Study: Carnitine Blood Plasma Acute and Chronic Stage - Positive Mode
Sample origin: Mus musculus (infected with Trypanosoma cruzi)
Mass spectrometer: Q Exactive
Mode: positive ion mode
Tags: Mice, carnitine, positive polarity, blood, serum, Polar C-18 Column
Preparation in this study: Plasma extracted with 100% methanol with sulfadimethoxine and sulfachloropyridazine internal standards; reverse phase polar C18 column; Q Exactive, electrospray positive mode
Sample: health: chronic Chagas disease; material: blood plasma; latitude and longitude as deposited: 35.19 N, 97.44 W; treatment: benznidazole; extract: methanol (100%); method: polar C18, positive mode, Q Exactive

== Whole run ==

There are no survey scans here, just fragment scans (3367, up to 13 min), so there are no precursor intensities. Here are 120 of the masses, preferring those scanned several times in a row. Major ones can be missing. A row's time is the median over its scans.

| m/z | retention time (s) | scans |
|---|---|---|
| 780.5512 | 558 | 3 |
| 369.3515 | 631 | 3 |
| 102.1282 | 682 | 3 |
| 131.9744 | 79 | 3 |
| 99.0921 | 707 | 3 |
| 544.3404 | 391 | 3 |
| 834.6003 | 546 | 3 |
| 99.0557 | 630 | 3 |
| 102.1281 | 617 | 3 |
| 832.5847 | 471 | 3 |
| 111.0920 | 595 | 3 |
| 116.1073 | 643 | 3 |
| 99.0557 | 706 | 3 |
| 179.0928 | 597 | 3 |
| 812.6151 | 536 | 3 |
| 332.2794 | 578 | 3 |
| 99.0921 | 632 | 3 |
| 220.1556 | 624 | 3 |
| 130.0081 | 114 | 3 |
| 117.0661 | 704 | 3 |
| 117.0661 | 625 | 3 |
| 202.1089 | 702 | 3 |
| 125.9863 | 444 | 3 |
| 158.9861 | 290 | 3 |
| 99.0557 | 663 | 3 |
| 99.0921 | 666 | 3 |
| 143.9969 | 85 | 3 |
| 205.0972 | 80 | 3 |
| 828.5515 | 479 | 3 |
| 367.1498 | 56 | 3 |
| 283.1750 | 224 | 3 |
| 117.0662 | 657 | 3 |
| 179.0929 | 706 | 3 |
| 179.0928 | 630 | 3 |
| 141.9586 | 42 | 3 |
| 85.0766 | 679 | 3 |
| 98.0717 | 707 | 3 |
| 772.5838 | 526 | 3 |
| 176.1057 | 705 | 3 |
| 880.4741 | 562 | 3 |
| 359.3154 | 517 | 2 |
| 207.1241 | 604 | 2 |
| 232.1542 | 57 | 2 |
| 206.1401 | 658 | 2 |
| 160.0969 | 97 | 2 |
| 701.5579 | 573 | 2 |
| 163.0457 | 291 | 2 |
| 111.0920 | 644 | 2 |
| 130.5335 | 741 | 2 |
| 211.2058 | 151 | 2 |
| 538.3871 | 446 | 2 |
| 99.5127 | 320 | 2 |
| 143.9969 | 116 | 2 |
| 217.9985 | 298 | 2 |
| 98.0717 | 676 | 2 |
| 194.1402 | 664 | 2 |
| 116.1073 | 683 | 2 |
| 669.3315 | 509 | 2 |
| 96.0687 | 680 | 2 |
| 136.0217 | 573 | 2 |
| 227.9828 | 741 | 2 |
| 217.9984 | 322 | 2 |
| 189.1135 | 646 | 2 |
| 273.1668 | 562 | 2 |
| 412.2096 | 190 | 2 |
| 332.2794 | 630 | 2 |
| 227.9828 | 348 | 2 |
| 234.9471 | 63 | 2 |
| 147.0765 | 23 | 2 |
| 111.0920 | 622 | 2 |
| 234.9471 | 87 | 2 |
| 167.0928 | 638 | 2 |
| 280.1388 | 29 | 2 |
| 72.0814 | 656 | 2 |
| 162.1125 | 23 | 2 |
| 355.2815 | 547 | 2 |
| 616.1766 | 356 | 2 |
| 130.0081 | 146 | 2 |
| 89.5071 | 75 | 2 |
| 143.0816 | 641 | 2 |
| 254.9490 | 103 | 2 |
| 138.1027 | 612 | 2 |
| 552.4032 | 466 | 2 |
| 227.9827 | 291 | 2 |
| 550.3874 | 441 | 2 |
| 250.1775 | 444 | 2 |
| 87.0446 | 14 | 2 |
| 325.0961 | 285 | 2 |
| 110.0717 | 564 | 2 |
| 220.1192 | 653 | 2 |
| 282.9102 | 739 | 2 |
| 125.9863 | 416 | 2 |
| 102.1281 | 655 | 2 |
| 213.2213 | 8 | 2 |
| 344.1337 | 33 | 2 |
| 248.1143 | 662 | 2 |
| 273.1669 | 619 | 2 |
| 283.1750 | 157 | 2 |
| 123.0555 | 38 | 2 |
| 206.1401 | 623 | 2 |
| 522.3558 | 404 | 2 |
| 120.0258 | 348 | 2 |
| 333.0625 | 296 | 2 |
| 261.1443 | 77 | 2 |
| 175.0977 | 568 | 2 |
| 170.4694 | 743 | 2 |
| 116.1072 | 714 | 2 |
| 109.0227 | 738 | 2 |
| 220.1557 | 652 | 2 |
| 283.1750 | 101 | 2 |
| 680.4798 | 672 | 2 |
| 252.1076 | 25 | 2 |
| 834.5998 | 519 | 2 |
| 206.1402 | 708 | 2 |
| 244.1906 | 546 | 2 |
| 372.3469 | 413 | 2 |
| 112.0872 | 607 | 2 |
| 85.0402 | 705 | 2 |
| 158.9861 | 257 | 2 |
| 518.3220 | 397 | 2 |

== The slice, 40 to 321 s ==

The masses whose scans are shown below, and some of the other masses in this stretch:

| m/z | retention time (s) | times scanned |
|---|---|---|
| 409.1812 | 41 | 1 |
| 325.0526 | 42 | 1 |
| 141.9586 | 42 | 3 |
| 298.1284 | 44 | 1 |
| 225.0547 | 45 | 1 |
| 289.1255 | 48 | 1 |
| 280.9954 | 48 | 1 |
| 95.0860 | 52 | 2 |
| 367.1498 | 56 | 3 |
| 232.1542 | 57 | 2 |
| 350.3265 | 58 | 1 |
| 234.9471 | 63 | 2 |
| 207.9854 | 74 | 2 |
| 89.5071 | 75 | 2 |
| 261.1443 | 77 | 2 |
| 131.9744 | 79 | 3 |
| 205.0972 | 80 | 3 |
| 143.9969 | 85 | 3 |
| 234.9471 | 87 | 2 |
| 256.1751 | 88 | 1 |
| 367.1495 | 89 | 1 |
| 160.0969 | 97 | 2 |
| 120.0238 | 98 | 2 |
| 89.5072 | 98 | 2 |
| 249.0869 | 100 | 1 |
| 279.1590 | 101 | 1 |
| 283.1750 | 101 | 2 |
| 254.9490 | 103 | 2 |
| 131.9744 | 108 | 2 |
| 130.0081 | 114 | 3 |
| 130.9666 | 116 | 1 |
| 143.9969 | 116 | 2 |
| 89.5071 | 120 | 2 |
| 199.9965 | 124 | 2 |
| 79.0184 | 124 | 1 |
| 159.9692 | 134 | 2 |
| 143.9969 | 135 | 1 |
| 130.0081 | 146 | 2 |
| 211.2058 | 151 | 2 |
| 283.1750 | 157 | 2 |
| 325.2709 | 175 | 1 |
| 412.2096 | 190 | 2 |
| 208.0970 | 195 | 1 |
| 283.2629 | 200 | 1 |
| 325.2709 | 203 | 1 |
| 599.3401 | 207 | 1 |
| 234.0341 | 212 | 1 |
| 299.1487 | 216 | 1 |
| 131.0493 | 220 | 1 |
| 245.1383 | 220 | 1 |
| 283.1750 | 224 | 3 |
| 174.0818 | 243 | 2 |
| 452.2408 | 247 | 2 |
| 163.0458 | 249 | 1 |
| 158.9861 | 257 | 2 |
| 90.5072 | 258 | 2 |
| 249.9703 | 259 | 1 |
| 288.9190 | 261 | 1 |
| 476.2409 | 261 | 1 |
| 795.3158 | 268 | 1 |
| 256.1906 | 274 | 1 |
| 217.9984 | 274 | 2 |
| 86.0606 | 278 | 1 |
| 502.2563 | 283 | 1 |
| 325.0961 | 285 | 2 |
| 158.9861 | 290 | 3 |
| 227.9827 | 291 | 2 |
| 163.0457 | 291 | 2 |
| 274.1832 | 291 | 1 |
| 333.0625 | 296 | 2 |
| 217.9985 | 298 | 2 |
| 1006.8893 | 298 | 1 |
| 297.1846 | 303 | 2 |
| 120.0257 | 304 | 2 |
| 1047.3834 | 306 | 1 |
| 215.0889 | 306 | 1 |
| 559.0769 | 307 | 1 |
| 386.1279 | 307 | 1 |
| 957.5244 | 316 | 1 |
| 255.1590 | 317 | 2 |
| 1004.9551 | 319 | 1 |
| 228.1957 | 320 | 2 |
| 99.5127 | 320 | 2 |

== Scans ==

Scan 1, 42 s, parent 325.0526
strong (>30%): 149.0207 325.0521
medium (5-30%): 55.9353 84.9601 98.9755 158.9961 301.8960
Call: C12H14NaO9+; most likely C12H14O9 as [M+Na]+. No structure assigned. A better scan would help confirm this.
Peak formulas, by exact mass:
  149.0207 C6H6NaO3+
  325.0521 C12H14NaO9+ (precursor)

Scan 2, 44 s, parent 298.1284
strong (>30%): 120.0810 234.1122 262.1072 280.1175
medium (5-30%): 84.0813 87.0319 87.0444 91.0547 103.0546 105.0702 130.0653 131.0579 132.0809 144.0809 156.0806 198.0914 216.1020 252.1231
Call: C14H20NO6+; most likely C14H19NO6 as [M+H]+. No structure assigned. Likely class: Carboxylic acids and derivatives.
Peak formulas, by exact mass:
  84.0813 C5H10N+
  87.0444 C4H7O2+
  91.0547 C7H7+
  103.0546 C8H7+
  105.0702 C8H9+
  120.0810 C8H10N+
  130.0653 C9H8N+
  132.0809 C9H10N+
  144.0809 C10H10N+
  156.0806 C11H10N+
  198.0914 C13H12NO+
  216.1020 C13H14NO2+
  234.1122 C13H16NO3+
  252.1231 C13H18NO4+
  262.1072 C14H16NO4+
Ranked candidates for C14H19NO6 [M+H]+:
  O=C(O)C(Cc1ccccc1)NCC1(O)OCC(O)C1O, p=0.24
  O=C(O)C(Cc1ccccc1)NCC(=O)C(O)C(O)CO, p=0.19
  none of these, p=0.57

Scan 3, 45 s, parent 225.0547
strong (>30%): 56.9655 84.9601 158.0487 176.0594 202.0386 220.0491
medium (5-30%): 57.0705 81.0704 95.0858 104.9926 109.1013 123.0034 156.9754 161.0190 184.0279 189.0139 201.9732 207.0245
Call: By mass alone: 81.0704 C6H9+, 57.0705 C4H9+. No confident formula. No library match.

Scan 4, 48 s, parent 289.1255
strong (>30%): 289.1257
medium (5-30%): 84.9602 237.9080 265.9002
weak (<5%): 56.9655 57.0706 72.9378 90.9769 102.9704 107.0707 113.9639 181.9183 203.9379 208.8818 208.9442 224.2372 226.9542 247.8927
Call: Likely inorganic or metal-containing ion.

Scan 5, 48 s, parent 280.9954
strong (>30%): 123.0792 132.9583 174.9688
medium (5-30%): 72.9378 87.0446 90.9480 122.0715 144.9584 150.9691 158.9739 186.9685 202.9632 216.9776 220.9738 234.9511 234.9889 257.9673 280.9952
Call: Likely inorganic or metal-containing ion.

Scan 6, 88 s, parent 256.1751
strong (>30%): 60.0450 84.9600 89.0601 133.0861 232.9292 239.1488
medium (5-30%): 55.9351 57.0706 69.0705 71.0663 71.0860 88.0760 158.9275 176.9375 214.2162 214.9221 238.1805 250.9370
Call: The ion is C10H26NO6+.
Peak formulas, by exact mass:
  57.0706 C4H9+
  69.0705 C5H9+
  71.0860 C5H11+
  89.0601 C4H9O2+
  133.0861 C6H13O3+
  239.1488 C10H23O6+

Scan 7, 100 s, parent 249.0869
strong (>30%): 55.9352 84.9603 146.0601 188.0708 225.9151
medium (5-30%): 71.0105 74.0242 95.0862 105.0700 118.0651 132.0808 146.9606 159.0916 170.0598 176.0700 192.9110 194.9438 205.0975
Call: C12H13N2O4+; most likely C12H12N2O4 as [M+H]+. No structure assigned.
Peak formulas, by exact mass:
  74.0242 C2H4NO2+
  105.0700 C8H9+
  118.0651 C8H8N+
  132.0808 C9H10N+
  146.0601 C9H8NO+
  159.0916 C10H11N2+
  170.0598 C11H8NO+
  188.0708 C11H10NO2+
  205.0975 C11H13N2O2+
Ranked candidates for C12H12N2O4 [M+H]+:
  2-(carboxyamino)-3-(1H-indol-3-yl)propanoic acid, O=C(O)NC(Cc1c[nH]c2ccccc12)C(=O)O, p=0.11
  3-(2-amino-2-carboxyethyl)indole-1-carboxylic acid, NC(Cc1cn(C(=O)O)c2ccccc12)C(=O)O, p=0.03
  none of these, p=0.86

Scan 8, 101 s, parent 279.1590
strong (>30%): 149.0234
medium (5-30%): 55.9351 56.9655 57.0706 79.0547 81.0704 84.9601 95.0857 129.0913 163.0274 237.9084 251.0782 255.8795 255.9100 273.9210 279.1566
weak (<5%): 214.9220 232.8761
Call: C16H23O4+; most likely C16H22O4 as [M+H]+. No structure assigned.
Peak formulas, by exact mass:
  57.0706 C4H9+
  79.0547 C6H7+
  81.0704 C6H9+
  95.0857 C7H11+
  129.0913 C7H13O2+
  149.0234 C8H5O3+
  279.1566 C16H23O4+ (precursor)
Ranked candidates for C16H22O4 [M+H]+:
  Dibutyl phthalate, CCCCOC(=O)c1ccccc1C(=O)OCCCC, p=0.38
  Diisobutyl phthalate, CC(C)COC(=O)c1ccccc1C(=O)OCC(C)C, p=0.07
  Butyl isobutyl phthalate, CCCCOC(=O)c1ccccc1C(=O)OCC(C)C, p=0.03
  none of these, p=0.52

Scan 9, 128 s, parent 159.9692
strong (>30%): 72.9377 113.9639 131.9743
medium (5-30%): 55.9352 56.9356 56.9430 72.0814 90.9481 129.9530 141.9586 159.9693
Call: Likely inorganic or metal-containing ion.

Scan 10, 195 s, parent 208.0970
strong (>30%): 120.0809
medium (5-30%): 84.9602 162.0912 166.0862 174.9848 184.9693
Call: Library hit: N-acetylphenylalanine; C11H13NO3; [M+H]+; CC(=O)NC(Cc1ccccc1)C(=O)O.
Peak formulas, by exact mass:
  120.0809 C8H10N+ phenylalanine immonium
  162.0912 C10H12NO+
  166.0862 C9H12NO2+

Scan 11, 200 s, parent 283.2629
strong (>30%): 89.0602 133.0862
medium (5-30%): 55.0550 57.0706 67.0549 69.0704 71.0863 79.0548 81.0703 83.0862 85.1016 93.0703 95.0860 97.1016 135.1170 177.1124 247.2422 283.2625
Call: The ion is C18H35O2+.
Peak formulas, by exact mass:
  55.0550 C4H7+
  57.0706 C4H9+
  67.0549 C5H7+
  69.0704 C5H9+
  71.0863 C5H11+
  79.0548 C6H7+
  81.0703 C6H9+
  83.0862 C6H11+
  85.1016 C6H13+
  93.0703 C7H9+
  95.0860 C7H11+
  97.1016 C7H13+
  135.1170 C10H15+
  247.2422 C18H31+
  283.2625 C18H35O2+ (precursor)

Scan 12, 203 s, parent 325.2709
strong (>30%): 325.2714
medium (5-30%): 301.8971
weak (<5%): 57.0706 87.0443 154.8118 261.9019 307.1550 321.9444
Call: By mass alone: 87.0443 C4H7O2+, 57.0706 C4H9+. No confident formula. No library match.

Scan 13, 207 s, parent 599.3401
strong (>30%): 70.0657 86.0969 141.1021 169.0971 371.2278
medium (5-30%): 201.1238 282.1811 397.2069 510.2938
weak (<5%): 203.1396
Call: C27H47N6O9+; most likely C27H46N6O9 as [M+H]+. No structure assigned.
Peak formulas, by exact mass:
  70.0657 C4H8N+
  86.0969 C5H12N+
  141.1021 C7H13N2O+
  169.0971 C8H13N2O2+
  201.1238 C9H17N2O3+
  203.1396 C9H19N2O3+
  282.1811 C14H24N3O3+
  371.2278 C16H35O9+
  510.2938 C24H40N5O7+

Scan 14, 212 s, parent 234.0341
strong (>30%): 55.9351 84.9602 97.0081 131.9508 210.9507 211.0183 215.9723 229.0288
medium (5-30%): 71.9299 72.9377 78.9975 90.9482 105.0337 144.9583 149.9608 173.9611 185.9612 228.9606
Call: Likely inorganic or metal-containing ion.

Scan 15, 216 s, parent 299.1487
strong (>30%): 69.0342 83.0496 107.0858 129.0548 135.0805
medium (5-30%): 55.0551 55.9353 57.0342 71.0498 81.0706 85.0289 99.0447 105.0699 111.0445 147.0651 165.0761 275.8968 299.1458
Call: C15H23O6+; most likely C15H22O6 as [M+H]+. No structure assigned.
Peak formulas, by exact mass:
  55.0551 C4H7+
  57.0342 C3H5O+
  69.0342 C4H5O+
  71.0498 C4H7O+
  81.0706 C6H9+
  83.0496 C5H7O+
  85.0289 C4H5O2+
  99.0447 C5H7O2+
  105.0699 C8H9+
  107.0858 C8H11+
  111.0445 C6H7O2+
  129.0548 C6H9O3+
  135.0805 C9H11O+
  147.0651 C6H11O4+
  165.0761 C6H13O5+
Ranked candidates for C15H22O6 [M+H]+:
  Cc1ccc(C2OCC(O)C(C(O)C(O)CO)O2)cc1C, p=0.14
  Cc1ccc(C2OC(CO)C(O)C(C(O)CO)O2)cc1C, p=0.11
  Cc1ccc(C2OCC(O)C(C(O)C(O)CO)O2)c(C)c1, p=0.05
  none of these, p=0.70

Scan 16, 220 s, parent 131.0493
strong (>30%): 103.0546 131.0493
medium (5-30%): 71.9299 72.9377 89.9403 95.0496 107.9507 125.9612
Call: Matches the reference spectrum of Cinnamic acid. Formula C9H8O2, ion [M+H-H2O]+, structure O=C(O)C=Cc1ccccc1.
Peak formulas, by exact mass:
  103.0546 C8H7+
  131.0493 C9H7O+ (precursor)

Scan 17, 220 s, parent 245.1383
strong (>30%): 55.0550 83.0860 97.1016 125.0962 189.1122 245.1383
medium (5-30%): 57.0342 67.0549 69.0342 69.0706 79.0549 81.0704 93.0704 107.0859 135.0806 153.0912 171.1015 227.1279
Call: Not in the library, but it fragments like Diethyl 2-methyl-3-oxosuccinate (CCOC(=O)C(=O)C(C)C(=O)OCC) offset by +42.0470 = +C3H6. (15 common, 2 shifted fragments) So [M+H]+ of C12H20O5. Treat the relationship as a lead only.
Peak formulas, by exact mass:
  55.0550 C4H7+
  57.0342 C3H5O+
  67.0549 C5H7+
  69.0342 C4H5O+
  69.0706 C5H9+
  79.0549 C6H7+
  81.0704 C6H9+
  83.0860 C6H11+
  93.0704 C7H9+
  97.1016 C7H13+
  107.0859 C8H11+
  125.0962 C8H13O+
  135.0806 C9H11O+
  153.0912 C9H13O2+
  171.1015 C9H15O3+
  189.1122 C9H17O4+
  245.1383 C12H21O5+ (precursor)

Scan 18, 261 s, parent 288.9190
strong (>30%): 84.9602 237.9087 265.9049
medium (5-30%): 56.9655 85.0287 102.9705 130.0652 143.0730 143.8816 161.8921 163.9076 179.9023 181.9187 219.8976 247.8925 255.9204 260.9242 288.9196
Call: Likely inorganic or metal-containing ion.

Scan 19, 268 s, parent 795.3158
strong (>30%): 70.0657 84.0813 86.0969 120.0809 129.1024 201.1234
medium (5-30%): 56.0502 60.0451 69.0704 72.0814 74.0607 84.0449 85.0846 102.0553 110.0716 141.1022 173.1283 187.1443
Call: By mass alone: 129.1024 C6H13N2O+, 120.0809 C8H10N+, 110.0716 C5H8N3+, 102.0553 C4H8NO2+, 86.0969 C5H12N+, 84.0813 C5H10N+, 84.0449 C4H6NO+, 74.0607 C3H8NO+, 72.0814 C4H10N+, 70.0657 C4H8N+, 69.0704 C5H9+, 60.0451 C2H6NO+, 56.0502 C3H6N+. No confident formula. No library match.

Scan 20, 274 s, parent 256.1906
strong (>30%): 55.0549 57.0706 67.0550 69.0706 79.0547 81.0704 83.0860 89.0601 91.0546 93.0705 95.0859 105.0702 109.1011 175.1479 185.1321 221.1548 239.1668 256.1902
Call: The ion is C14H26NO3+.
Peak formulas, by exact mass:
  55.0549 C4H7+
  57.0706 C4H9+
  67.0550 C5H7+
  69.0706 C5H9+
  79.0547 C6H7+
  81.0704 C6H9+
  83.0860 C6H11+
  91.0546 C7H7+
  93.0705 C7H9+
  95.0859 C7H11+
  105.0702 C8H9+
  109.1011 C8H13+
  175.1479 C13H19+
  185.1321 C14H17+
  221.1548 C14H21O2+
  256.1902 C14H26NO3+ (precursor)

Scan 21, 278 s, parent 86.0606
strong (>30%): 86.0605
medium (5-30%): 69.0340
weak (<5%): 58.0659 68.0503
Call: C4H8NO+; most likely C4H7NO as [M+H]+. No structure assigned.
Peak formulas, by exact mass:
  58.0659 C3H8N+
  68.0503 C4H6N+
  69.0340 C4H5O+
  86.0605 C4H8NO+ (precursor)
Ranked candidates for C4H7NO [M+H]+:
  Methacrylamide, C=C(C)C(N)=O, p=0.11
  3-aminobut-3-en-2-one, C=C(N)C(C)=O, p=0.03
  none of these, p=0.86

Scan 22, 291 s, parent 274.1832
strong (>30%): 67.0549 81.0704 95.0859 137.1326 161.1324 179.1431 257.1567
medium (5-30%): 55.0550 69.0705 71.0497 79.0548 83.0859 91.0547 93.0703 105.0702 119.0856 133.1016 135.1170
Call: The ion is C14H28NO2S+.
Peak formulas, by exact mass:
  55.0550 C4H7+
  67.0549 C5H7+
  69.0705 C5H9+
  71.0497 C4H7O+
  79.0548 C6H7+
  81.0704 C6H9+
  83.0859 C6H11+
  91.0547 C7H7+
  93.0703 C7H9+
  95.0859 C7H11+
  105.0702 C8H9+
  119.0856 C9H11+
  133.1016 C10H13+
  135.1170 C10H15+
  137.1326 C10H17+
  161.1324 C12H17+
  179.1431 C12H19O+
  257.1567 C14H25O2S+

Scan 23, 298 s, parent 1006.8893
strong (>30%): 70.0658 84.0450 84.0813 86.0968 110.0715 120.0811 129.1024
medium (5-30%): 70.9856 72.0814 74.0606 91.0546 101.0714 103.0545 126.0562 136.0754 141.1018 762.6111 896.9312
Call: By mass alone: 129.1024 C6H13N2O+, 120.0811 C8H10N+, 110.0715 C5H8N3+, 103.0545 C8H7+, 101.0714 C4H9N2O+, 91.0546 C7H7+, 86.0968 C5H12N+, 84.0813 C5H10N+, 84.0450 C4H6NO+, 74.0606 C3H8NO+, 72.0814 C4H10N+, 70.0658 C4H8N+. No confident formula. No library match.

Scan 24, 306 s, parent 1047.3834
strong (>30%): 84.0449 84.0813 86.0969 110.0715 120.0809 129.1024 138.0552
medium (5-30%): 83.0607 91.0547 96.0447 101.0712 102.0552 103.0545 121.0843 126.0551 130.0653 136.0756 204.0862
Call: By mass alone: 138.0552 C7H8NO2+, 130.0653 C9H8N+, 129.1024 C6H13N2O+, 126.0551 C6H8NO2+, 120.0809 C8H10N+, 110.0715 C5H8N3+, 103.0545 C8H7+, 102.0552 C4H8NO2+, 101.0712 C4H9N2O+, 96.0447 C5H6NO+, 91.0547 C7H7+, 86.0969 C5H12N+, 84.0813 C5H10N+, 84.0449 C4H6NO+, 83.0607 C4H7N2+. No confident formula. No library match.

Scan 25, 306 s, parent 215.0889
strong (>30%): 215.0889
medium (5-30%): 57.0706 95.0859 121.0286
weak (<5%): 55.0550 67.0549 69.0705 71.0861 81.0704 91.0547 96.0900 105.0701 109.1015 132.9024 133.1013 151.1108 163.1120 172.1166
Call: By mass alone: 105.0701 C8H9+, 91.0547 C7H7+, 71.0861 C5H11+, 69.0705 C5H9+, 57.0706 C4H9+, 55.0550 C4H7+. Ranked ion formulas (unconfirmed): C8H16NaO5+, score 0.17. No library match.

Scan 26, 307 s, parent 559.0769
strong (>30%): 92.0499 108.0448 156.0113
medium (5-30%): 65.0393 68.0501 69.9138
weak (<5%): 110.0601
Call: By mass alone: 108.0448 C6H6NO+, 92.0499 C6H6N+, 68.0501 C4H6N+, 65.0393 C5H5+. No confident formula. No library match.

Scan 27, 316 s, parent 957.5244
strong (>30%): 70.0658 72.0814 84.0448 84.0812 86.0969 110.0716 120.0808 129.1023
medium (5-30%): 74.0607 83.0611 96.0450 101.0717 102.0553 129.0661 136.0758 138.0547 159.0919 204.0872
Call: By mass alone: 159.0919 C10H11N2+, 136.0758 C8H10NO+, 129.0661 C5H9N2O2+, 120.0808 C8H10N+, 110.0716 C5H8N3+, 102.0553 C4H8NO2+, 101.0717 C4H9N2O+, 96.0450 C5H6NO+, 86.0969 C5H12N+, 84.0812 C5H10N+, 84.0448 C4H6NO+, 83.0611 C4H7N2+, 74.0607 C3H8NO+, 72.0814 C4H10N+, 70.0658 C4H8N+. No confident formula. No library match.

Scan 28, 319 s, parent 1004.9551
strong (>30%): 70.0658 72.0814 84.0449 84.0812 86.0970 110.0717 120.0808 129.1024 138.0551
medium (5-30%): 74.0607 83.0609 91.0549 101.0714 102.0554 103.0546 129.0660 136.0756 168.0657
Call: By mass alone: 138.0551 C7H8NO2+, 129.1024 C6H13N2O+, 129.0660 C5H9N2O2+, 120.0808 C8H10N+, 110.0717 C5H8N3+, 103.0546 C8H7+, 102.0554 C4H8NO2+, 101.0714 C4H9N2O+, 91.0549 C7H7+, 86.0970 C5H12N+, 84.0812 C5H10N+, 84.0449 C4H6NO+, 83.0609 C4H7N2+, 74.0607 C3H8NO+, 72.0814 C4H10N+, 70.0658 C4H8N+. No confident formula. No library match.

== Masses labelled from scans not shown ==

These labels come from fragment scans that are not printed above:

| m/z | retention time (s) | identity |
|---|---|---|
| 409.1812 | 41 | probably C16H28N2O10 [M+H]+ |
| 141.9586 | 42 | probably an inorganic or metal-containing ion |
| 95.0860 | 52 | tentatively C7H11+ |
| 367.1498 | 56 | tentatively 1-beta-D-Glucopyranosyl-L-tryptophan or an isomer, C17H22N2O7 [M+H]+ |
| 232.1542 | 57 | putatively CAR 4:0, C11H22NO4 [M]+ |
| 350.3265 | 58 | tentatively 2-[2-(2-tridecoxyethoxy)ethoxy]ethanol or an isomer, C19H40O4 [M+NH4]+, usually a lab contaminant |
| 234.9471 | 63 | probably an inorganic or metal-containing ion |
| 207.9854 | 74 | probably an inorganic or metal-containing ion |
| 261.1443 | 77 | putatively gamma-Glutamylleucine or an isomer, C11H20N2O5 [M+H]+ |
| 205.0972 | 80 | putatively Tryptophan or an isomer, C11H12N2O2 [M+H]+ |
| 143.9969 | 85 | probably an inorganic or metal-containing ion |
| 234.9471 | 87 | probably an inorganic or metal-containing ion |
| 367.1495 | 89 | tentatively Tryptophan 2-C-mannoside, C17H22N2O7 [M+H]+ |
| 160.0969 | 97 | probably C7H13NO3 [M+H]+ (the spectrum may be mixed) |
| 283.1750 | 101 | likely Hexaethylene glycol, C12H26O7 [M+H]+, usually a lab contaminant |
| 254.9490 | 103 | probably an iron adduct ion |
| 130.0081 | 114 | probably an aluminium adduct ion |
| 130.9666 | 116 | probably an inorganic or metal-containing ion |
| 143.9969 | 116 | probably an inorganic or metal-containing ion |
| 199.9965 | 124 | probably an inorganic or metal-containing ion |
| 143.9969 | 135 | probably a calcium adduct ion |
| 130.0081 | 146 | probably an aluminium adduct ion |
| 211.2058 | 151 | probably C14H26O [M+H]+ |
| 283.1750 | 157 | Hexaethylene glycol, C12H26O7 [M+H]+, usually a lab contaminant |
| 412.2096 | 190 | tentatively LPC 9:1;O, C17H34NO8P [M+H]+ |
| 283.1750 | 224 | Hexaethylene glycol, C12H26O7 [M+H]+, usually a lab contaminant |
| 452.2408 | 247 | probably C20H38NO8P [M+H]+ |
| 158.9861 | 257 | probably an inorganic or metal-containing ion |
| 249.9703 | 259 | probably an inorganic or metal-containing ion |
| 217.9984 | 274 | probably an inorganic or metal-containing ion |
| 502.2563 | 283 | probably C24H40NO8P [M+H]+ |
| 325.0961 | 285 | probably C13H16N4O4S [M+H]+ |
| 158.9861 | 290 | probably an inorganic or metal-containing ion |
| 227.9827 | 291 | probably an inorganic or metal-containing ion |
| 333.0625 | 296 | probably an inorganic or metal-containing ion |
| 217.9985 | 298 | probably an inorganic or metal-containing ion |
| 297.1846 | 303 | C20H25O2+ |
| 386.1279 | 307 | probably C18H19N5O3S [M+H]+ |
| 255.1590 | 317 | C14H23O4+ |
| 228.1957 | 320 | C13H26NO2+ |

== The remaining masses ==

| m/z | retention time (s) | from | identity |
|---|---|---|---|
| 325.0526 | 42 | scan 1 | probably C12H14O9 [M+Na]+ |
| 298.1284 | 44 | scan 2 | probably C14H19NO6 [M+H]+ |
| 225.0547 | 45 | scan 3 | unlabelled |
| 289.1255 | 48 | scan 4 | probably an inorganic or metal-containing ion |
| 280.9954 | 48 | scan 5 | probably an inorganic or metal-containing ion |
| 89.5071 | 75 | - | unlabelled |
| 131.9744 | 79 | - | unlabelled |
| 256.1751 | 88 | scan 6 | C10H26NO6+ |
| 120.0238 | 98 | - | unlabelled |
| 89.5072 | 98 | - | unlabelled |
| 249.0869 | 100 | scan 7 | probably C12H12N2O4 [M+H]+ |
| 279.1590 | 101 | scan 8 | probably C16H22O4 [M+H]+ |
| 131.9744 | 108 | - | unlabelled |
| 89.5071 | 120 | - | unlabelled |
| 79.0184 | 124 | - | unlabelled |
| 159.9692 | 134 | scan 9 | probably an inorganic or metal-containing ion |
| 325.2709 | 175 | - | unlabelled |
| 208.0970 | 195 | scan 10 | putatively N-acetylphenylalanine, C11H13NO3 [M+H]+ |
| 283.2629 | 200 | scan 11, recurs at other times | C18H35O2+ (perhaps background, or a peak's tail) |
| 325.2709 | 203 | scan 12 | unlabelled |
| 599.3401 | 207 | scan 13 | probably C27H46N6O9 [M+H]+ |
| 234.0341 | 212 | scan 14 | probably an inorganic or metal-containing ion |
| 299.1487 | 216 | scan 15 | probably C15H22O6 [M+H]+ |
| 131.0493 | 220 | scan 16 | putatively Cinnamic acid, C9H8O2 [M+H-H2O]+ |
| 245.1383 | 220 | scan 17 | probably C12H20O5 [M+H]+ |
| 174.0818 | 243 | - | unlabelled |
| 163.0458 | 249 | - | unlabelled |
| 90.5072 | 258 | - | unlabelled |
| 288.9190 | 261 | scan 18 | probably an inorganic or metal-containing ion |
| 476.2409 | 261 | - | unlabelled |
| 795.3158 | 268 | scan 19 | unlabelled |
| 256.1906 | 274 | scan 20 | C14H26NO3+ |
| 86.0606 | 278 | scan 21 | probably C4H7NO [M+H]+ |
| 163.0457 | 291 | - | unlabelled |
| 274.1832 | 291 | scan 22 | C14H28NO2S+ |
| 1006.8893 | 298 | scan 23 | unlabelled |
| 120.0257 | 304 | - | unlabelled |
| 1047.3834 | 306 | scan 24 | unlabelled |
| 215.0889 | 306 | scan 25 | unlabelled |
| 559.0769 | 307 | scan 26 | unlabelled |
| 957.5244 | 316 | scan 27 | unlabelled |
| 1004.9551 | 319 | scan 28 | unlabelled |
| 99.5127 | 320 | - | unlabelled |